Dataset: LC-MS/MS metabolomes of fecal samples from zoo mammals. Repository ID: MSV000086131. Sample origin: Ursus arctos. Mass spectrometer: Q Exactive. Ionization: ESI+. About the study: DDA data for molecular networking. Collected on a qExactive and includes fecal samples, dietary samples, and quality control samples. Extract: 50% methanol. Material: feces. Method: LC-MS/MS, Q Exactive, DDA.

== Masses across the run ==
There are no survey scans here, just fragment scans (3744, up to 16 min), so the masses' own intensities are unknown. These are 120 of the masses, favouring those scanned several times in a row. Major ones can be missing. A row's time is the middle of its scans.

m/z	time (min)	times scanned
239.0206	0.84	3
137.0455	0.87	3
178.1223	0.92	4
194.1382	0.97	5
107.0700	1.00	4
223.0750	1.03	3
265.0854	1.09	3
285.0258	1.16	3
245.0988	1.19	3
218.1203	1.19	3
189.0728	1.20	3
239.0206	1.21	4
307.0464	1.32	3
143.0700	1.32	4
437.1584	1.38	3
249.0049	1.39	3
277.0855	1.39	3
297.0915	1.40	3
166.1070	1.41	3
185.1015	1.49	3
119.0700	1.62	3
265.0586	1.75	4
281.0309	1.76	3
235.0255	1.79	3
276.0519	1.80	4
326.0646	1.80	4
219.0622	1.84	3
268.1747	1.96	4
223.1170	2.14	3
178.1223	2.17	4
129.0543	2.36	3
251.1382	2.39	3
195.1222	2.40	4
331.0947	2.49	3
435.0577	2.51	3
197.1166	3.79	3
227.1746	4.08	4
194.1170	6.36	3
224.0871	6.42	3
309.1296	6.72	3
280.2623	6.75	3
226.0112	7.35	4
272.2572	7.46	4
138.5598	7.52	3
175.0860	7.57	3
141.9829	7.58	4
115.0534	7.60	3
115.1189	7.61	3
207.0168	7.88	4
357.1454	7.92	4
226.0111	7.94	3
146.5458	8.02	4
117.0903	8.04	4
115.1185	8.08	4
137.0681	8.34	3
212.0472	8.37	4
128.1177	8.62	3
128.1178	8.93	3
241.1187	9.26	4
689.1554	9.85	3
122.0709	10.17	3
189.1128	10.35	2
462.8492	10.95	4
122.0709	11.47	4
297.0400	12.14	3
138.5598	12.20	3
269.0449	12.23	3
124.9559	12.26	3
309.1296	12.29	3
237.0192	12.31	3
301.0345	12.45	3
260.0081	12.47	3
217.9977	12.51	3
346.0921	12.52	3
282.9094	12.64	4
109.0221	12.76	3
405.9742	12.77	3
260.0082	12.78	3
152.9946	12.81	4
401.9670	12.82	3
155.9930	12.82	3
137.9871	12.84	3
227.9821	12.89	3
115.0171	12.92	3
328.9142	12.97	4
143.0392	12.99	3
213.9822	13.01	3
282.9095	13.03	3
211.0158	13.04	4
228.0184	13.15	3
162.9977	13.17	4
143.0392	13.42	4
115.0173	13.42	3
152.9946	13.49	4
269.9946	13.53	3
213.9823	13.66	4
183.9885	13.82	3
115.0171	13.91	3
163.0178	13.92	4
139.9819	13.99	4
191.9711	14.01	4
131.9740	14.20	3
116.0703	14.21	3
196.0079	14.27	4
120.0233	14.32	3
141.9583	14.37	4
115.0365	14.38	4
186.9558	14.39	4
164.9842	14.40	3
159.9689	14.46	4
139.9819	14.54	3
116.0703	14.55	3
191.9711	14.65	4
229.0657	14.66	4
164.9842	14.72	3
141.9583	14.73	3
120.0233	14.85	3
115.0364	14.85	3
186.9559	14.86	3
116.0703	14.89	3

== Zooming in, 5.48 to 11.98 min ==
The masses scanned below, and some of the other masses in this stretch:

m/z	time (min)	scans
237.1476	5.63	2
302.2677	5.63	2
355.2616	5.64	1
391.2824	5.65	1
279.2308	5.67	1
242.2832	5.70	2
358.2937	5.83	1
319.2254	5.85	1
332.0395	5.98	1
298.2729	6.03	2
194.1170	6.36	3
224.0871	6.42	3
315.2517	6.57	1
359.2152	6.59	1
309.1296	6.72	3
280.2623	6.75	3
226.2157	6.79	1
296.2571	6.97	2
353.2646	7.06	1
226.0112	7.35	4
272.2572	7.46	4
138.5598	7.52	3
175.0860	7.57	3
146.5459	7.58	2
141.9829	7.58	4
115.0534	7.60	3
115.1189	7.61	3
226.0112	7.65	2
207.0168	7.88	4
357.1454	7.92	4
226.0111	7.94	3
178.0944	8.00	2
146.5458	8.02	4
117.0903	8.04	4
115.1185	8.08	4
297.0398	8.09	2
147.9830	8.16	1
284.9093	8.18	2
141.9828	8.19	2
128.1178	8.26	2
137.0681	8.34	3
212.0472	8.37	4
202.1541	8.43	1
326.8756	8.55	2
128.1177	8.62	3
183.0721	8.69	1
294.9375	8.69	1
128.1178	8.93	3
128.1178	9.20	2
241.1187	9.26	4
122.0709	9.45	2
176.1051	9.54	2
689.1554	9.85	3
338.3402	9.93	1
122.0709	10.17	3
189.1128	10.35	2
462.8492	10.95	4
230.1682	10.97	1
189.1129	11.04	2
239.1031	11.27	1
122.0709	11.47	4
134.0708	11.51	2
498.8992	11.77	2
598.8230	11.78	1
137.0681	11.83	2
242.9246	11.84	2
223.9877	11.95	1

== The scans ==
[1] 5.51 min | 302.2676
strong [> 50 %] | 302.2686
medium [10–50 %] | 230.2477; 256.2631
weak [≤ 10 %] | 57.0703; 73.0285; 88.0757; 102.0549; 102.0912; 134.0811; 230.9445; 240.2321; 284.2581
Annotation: Likely formula C17H35NO3 ([M+H]+, ion C17H36NO3+).
Annotated peaks:
  302.2686 = precursor
  284.2581 = C17H34NO2+ (H2O lost)
  256.2631 = C16H34NO+ (CH2O2 lost)
  240.2321 = C15H30NO+ (C2H6O2 lost)
  230.2477 = C14H32NO+ (C3H4O2 lost)
  134.0811 = C5H12NO3+
  102.0912 = C5H12NO+
  102.0549 = C4H8NO2+
  88.0757 = C4H10NO+
  73.0285 = C3H5O2+
  57.0703 = C4H9+

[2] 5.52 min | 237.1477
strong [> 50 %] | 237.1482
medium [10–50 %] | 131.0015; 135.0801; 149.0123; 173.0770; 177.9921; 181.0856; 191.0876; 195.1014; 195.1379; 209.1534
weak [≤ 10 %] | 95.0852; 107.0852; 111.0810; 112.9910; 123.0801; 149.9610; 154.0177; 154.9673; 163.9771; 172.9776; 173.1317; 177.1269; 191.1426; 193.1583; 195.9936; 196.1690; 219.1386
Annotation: The ion is C14H21O3+.
Structure candidates for C14H20O3 [M+H]+, most likely first:
  0.14 CC1CC2(C)CC1(C)C1(C)C(=O)OC(=O)C21C
  0.04 Terrefuranone, CCC=CC=CC1(C)OC(CC(C)O)=CC1=O
  0.82 other
Annotated peaks:
  237.1482 = precursor
  219.1386 = C14H19O2+ (H2O lost)
  209.1534 = C13H21O2+ (CO lost)
  195.1379 = C12H19O2+ (C2H2O lost)
  195.1014 = C11H15O3+ (C3H6 lost)
  193.1583 = C13H21O+ (CO2 lost)
  191.1426 = C13H19O+ (CH2O2 lost)
  181.0856 = C10H13O3+ (C4H8 lost)
  177.1269 = C12H17O+ (C2H4O2 lost)
  173.1317 = C13H17+ (CH2O2 + H2O lost)
  135.0801 = C9H11O+
  123.0801 = C8H11O+
  111.0810 = C7H11O+
  107.0852 = C8H11+
  95.0852 = C7H11+

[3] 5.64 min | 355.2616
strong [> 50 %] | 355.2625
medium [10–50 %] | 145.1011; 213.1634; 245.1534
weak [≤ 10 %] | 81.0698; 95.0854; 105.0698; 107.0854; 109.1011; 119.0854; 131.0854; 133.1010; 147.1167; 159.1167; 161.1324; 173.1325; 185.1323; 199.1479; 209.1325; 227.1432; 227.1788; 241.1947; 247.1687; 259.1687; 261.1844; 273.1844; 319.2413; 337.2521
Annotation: The ion is C24H35O2+. Class: Steroids and steroid derivatives.
Annotated peaks:
  355.2625 = precursor
  337.2521 = C24H33O+ (H2O lost)
  319.2413 = C24H31+ (2 H2O lost)
  273.1844 = C18H25O2+ (C6H10 lost)
  261.1844 = C17H25O2+ (C7H10 lost)
  259.1687 = C17H23O2+ (C7H12 lost)
  247.1687 = C16H23O2+
  245.1534 = C16H21O2+
  241.1947 = C18H25+
  227.1788 = C17H23+
  227.1432 = C16H19O+
  213.1634 = C16H21+
  209.1325 = C16H17+
  199.1479 = C15H19+
  185.1323 = C14H17+
  173.1325 = C13H17+
  161.1324 = C12H17+
  159.1167 = C12H15+
  147.1167 = C11H15+
  145.1011 = C11H13+
  133.1010 = C10H13+
  131.0854 = C10H11+
  119.0854 = C9H11+
  109.1011 = C8H13+
  107.0854 = C8H11+
  105.0698 = C8H9+
  95.0854 = C7H11+
  81.0698 = C6H9+

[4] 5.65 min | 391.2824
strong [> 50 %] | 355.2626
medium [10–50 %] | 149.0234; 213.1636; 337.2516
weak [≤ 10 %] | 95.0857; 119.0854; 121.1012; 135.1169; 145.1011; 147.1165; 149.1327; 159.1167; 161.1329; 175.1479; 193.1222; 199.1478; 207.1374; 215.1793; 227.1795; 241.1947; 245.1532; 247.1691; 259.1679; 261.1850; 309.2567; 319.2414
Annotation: cholic acid, C24H40O5, [M+H-H2O]+, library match (level 2). SMILES CC(CCC(=O)O)C1CCC2C3C(O)CC4CC(O)CCC4(C)C3CC(O)C12C. Class: Lipids and lipid-like molecules / Steroids and steroid derivatives.
Annotated peaks:
  355.2626 = C24H35O2+ (2 H2O lost)
  337.2516 = C24H33O+ (3 H2O lost)
  319.2414 = C24H31+
  309.2567 = C23H33+
  245.1532 = C16H21O2+
  241.1947 = C18H25+
  227.1795 = C17H23+
  215.1793 = C16H23+
  213.1636 = C16H21+
  199.1478 = C15H19+
  193.1222 = C12H17O2+
  175.1479 = C13H19+
  161.1329 = C12H17+
  159.1167 = C12H15+
  149.1327 = C11H17+
  149.0234 = C8H5O3+
  147.1165 = C11H15+
  145.1011 = C11H13+
  135.1169 = C10H15+
  121.1012 = C9H13+
  119.0854 = C9H11+
  95.0857 = C7H11+

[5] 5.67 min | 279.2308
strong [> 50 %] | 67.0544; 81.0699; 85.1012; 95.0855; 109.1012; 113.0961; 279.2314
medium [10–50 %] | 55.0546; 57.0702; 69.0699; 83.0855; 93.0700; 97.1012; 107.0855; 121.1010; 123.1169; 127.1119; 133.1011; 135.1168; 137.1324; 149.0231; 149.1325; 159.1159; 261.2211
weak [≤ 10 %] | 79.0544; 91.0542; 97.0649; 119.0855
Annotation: The ion is C18H31O2+. Class: Fatty Acyls.
Annotated peaks:
  279.2314 = precursor
  261.2211 = C18H29O+ (H2O lost)
  149.1325 = C11H17+
  137.1324 = C10H17+
  135.1168 = C10H15+
  133.1011 = C10H13+
  127.1119 = C8H15O+
  123.1169 = C9H15+
  121.1010 = C9H13+
  119.0855 = C9H11+
  113.0961 = C7H13O+
  109.1012 = C8H13+
  107.0855 = C8H11+
  97.1012 = C7H13+
  97.0649 = C6H9O+
  95.0855 = C7H11+
  93.0700 = C7H9+
  91.0542 = C7H7+
  85.1012 = C6H13+
  83.0855 = C6H11+
  81.0699 = C6H9+
  79.0544 = C6H7+
  69.0699 = C5H9+
  67.0544 = C5H7+
  57.0702 = C4H9+
  55.0546 = C4H7+

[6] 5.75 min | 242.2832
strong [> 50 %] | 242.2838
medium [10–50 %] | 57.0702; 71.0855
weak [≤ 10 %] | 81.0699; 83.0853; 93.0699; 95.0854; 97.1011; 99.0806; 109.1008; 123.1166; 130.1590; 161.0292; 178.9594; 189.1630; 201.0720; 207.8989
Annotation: The ion is C16H36N+. Class: Organonitrogen compounds.
Annotated peaks:
  242.2838 = precursor
  130.1590 = C8H20N+
  97.1011 = C7H13+
  83.0853 = C6H11+
  71.0855 = C5H11+
  57.0702 = C4H9+

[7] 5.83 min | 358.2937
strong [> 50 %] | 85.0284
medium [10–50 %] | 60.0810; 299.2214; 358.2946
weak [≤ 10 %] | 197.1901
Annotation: Level 3: CAR 13:0 | C20H39NO4 | [M+H]+.
Annotated peaks:
  358.2946 = precursor
  299.2214 = C17H31O4+ (C3H9N lost)
  197.1901 = C13H25O+
  85.0284 = C4H5O2+
  60.0810 = C3H10N+

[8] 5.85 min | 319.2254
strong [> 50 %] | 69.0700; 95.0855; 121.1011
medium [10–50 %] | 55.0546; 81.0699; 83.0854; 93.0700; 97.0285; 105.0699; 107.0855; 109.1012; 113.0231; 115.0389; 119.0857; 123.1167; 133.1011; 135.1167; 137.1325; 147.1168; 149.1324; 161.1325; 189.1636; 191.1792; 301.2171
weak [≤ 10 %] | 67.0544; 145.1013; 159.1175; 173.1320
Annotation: The ion is C20H31O3+.
Annotated peaks:
  301.2171 = C20H29O2+ (H2O lost)
  191.1792 = C14H23+
  189.1636 = C14H21+
  173.1320 = C13H17+
  161.1325 = C12H17+
  159.1175 = C12H15+
  149.1324 = C11H17+
  147.1168 = C11H15+
  145.1013 = C11H13+
  137.1325 = C10H17+
  135.1167 = C10H15+
  133.1011 = C10H13+
  123.1167 = C9H15+
  121.1011 = C9H13+
  119.0857 = C9H11+
  115.0389 = C5H7O3+
  113.0231 = C5H5O3+
  109.1012 = C8H13+
  107.0855 = C8H11+
  105.0699 = C8H9+
  97.0285 = C5H5O2+
  95.0855 = C7H11+
  93.0700 = C7H9+
  83.0854 = C6H11+
  81.0699 = C6H9+
  69.0700 = C5H9+
  67.0544 = C5H7+
  55.0546 = C4H7+

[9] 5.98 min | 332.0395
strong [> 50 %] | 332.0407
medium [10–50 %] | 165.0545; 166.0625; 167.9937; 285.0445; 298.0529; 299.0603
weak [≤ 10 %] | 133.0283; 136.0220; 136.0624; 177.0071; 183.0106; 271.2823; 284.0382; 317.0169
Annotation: Neutral losses: H2S to 298.0529, CH4S to 284.0382. No formula scored well. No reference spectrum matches.

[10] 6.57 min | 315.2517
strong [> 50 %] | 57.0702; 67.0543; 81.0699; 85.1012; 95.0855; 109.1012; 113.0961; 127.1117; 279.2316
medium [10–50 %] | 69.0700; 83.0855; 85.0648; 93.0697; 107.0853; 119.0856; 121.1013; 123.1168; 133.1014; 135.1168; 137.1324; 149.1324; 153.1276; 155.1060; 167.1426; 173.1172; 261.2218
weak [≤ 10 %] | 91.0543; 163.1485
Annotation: A weak lead: FA 18:1;O2, C18H34O4, [M+H]+.
Annotated peaks:
  279.2316 = C18H31O2+ (2 H2O lost)
  261.2218 = C18H29O+ (3 H2O lost)
  173.1172 = C9H17O3+
  167.1426 = C11H19O+
  163.1485 = C12H19+
  155.1060 = C9H15O2+
  153.1276 = C10H17O+
  149.1324 = C11H17+
  137.1324 = C10H17+
  135.1168 = C10H15+
  133.1014 = C10H13+
  127.1117 = C8H15O+
  123.1168 = C9H15+
  121.1013 = C9H13+
  119.0856 = C9H11+
  113.0961 = C7H13O+
  109.1012 = C8H13+
  107.0853 = C8H11+
  95.0855 = C7H11+
  93.0697 = C7H9+
  91.0543 = C7H7+
  85.1012 = C6H13+
  85.0648 = C5H9O+
  83.0855 = C6H11+
  81.0699 = C6H9+
  69.0700 = C5H9+
  67.0543 = C5H7+
  57.0702 = C4H9+

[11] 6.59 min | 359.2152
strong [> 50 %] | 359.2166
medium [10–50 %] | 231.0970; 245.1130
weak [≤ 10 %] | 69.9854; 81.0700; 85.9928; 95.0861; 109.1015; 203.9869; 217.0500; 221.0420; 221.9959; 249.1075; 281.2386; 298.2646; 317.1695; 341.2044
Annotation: Appears at about the same time as scan 10, and together they fit one molecule, C18H34O4, as [M+H]+ there and [M+2Na-H]+ here. From this scan alone: Ranked ion formulas (unconfirmed): C17H31N2O6+ 0.53. If right, neutral C17H30N2O6, [M+H]+. Under C17H31N2O6+: assigned product ions: 317.1695 C14H25N2O6+, 249.1075 C9H17N2O6+, 245.1130 C10H17N2O5+, 231.0970 C9H15N2O5+, 109.1015 C8H13+, 95.0861 C7H11+, 81.0700 C6H9+. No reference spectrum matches.

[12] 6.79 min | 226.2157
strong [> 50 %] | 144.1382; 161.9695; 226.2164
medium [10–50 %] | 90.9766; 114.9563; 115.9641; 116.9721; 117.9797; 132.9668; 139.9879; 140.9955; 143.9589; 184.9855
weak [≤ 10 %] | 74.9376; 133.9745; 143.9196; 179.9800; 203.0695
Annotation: Likely formula C14H27NO ([M+H]+, ion C14H28NO+). Some main peaks are unassigned, so the spectrum may be mixed.

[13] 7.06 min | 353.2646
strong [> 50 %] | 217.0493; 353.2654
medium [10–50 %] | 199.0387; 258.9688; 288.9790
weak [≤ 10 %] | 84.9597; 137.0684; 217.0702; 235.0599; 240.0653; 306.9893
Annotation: The ion is C19H38NaO4+. This ion alone may not settle the call. Some main peaks are unassigned, so the spectrum may be mixed.

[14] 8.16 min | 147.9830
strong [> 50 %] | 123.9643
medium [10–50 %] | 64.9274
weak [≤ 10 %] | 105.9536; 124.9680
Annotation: Likely inorganic or metal-containing ion.

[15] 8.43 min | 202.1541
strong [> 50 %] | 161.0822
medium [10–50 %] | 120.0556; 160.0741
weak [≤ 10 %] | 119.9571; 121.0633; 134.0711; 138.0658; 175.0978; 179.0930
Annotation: No formula scored well. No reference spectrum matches.

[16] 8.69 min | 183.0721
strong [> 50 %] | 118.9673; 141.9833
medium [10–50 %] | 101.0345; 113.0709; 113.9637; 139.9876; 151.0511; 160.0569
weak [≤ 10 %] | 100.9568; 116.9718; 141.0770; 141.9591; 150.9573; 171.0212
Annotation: Fragments with one fitting formula: 113.0709 C5H9N2O+, 101.0345 C3H5N2O2+. No formula scored well. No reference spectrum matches.

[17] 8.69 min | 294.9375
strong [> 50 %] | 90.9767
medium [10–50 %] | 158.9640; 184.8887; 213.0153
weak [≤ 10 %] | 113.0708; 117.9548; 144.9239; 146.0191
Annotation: Likely salt cluster ion.

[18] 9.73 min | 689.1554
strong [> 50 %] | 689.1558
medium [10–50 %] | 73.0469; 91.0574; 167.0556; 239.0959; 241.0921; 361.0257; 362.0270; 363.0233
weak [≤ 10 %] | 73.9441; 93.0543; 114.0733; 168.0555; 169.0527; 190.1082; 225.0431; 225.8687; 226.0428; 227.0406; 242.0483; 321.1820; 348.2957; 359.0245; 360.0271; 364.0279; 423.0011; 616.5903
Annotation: Fragments with one fitting formula: 168.0555 C10H6N3+, 93.0543 C3H9O3+. No formula scored well. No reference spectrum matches.

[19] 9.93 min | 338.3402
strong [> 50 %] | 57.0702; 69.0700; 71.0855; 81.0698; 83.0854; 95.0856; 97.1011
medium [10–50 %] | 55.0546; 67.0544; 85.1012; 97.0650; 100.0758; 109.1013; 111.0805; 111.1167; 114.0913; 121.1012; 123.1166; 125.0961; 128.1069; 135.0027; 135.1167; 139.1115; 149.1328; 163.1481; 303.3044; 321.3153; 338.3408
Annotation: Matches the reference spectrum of FA 22:1 amide: C22H43NO, ion [M+H]+. (fatty acid amide).
Annotated peaks:
  338.3408 = precursor
  321.3153 = C22H41O+ (NH3 lost)
  303.3044 = C22H39+ (H2O + NH3 lost)
  163.1481 = C12H19+
  149.1328 = C11H17+
  139.1115 = C9H15O+
  135.1167 = C10H15+
  128.1069 = C7H14NO+
  125.0961 = C8H13O+
  123.1166 = C9H15+
  121.1012 = C9H13+
  114.0913 = C6H12NO+
  111.1167 = C8H15+
  111.0805 = C7H11O+
  109.1013 = C8H13+
  100.0758 = C5H10NO+
  97.1011 = C7H13+
  97.0650 = C6H9O+
  95.0856 = C7H11+
  85.1012 = C6H13+
  83.0854 = C6H11+
  81.0698 = C6H9+
  71.0855 = C5H11+
  69.0700 = C5H9+
  67.0544 = C5H7+
  57.0702 = C4H9+
  55.0546 = C4H7+

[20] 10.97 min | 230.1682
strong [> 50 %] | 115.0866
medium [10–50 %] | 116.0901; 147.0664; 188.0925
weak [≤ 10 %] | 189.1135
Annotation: The ion is C10H21N4O2+. The selected precursor is its M+1 isotope peak.

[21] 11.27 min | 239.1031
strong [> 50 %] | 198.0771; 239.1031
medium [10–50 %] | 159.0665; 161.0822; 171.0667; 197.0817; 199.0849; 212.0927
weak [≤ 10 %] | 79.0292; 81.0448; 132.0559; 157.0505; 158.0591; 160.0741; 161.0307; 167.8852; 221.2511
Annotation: Best ion formula, uncertain: C12H11N6+.
Annotated peaks:
  239.1031 = precursor
  212.0927 = C11H10N5+ (HCN lost)
  199.0849 = C10H9N5+•
  198.0771 = C10H8N5+ (C2H3N lost)
  197.0817 = C11H9N4+ (CH2N2 lost)
  171.0667 = C9H7N4+ (C3H4N2 lost)
  161.0822 = C8H9N4+ (C4H2N2 lost)
  159.0665 = C8H7N4+ (C4H4N2 lost)
  157.0505 = C8H5N4+ (C4H6N2 lost)
  132.0559 = C7H6N3+
  81.0448 = C4H5N2+
  79.0292 = C4H3N2+

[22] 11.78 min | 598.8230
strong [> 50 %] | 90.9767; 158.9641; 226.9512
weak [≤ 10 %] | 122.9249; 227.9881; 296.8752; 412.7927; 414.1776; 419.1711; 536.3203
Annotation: Likely inorganic or metal-containing ion. A better scan would help confirm this.

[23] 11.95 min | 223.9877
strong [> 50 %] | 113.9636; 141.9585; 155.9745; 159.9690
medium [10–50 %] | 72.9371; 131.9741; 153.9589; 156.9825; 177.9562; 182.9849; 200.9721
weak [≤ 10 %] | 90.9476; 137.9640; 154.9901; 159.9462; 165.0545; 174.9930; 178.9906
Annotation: Likely inorganic or metal-containing ion.

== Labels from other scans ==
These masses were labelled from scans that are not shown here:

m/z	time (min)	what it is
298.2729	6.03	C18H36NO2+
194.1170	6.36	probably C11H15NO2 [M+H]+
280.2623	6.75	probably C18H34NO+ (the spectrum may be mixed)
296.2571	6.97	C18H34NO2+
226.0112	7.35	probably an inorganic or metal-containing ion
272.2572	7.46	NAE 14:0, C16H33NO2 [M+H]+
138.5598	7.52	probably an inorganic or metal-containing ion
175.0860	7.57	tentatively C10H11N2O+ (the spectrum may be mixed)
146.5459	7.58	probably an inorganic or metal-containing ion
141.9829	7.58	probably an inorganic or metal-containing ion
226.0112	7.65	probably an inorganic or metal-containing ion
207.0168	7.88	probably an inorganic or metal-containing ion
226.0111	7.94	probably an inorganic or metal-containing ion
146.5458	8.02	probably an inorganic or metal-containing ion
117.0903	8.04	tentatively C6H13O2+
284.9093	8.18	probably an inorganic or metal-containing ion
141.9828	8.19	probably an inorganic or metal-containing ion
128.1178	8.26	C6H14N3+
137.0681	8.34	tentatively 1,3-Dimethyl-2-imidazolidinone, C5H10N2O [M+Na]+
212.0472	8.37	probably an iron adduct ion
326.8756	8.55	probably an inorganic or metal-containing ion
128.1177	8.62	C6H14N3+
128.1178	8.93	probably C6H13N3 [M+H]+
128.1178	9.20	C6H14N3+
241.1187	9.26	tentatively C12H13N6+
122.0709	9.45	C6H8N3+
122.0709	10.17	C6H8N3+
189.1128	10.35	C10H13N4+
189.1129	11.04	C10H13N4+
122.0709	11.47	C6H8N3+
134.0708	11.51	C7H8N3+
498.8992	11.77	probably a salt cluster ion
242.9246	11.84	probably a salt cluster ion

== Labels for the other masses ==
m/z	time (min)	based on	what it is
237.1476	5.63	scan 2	C14H21O3+
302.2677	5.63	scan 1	probably C17H35NO3 [M+H]+
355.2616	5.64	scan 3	C24H35O2+
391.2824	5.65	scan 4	putatively cholic acid, C24H40O5 [M+H-H2O]+
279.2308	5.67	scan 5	C18H31O2+
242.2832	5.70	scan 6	C16H36N+
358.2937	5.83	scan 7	CAR 13:0, C20H39NO4 [M+H]+
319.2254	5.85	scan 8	C20H31O3+
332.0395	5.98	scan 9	unlabelled
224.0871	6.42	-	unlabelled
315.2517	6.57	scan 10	tentatively FA 18:1;O2, C18H34O4 [M+H]+
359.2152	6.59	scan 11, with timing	probably [M+2Na-H]+ of the molecule that gives 315.2517 (tentatively FA 18:1;O2)
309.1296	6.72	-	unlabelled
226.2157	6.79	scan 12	probably C14H27NO [M+H]+ (the spectrum may be mixed)
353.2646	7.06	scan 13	probably C19H38NaO4+ (the spectrum may be mixed)
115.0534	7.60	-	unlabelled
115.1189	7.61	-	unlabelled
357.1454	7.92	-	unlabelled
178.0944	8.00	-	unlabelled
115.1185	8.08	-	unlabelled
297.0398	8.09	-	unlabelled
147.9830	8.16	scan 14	probably an inorganic or metal-containing ion
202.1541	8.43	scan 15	unlabelled
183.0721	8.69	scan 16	unlabelled
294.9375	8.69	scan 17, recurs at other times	probably a salt cluster ion (perhaps background, or a peak's tail)
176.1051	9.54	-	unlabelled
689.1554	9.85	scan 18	unlabelled
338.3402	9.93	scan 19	putatively FA 22:1 amide, C22H43NO [M+H]+, usually a lab contaminant
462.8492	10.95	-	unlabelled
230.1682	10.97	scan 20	perhaps an isotope peak of C10H21N4O2+
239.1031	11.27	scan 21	tentatively C12H11N6+
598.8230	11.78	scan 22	probably an inorganic or metal-containing ion
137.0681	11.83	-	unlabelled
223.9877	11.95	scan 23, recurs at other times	probably an inorganic or metal-containing ion (perhaps background, or a peak's tail)

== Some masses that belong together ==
- At 6.57 min, 2 masses probably come from one molecule, tentatively FA 18:1;O2 (C18H34O4): 315.2517 [M+H]+ and 359.2152 [M+2Na-H]+.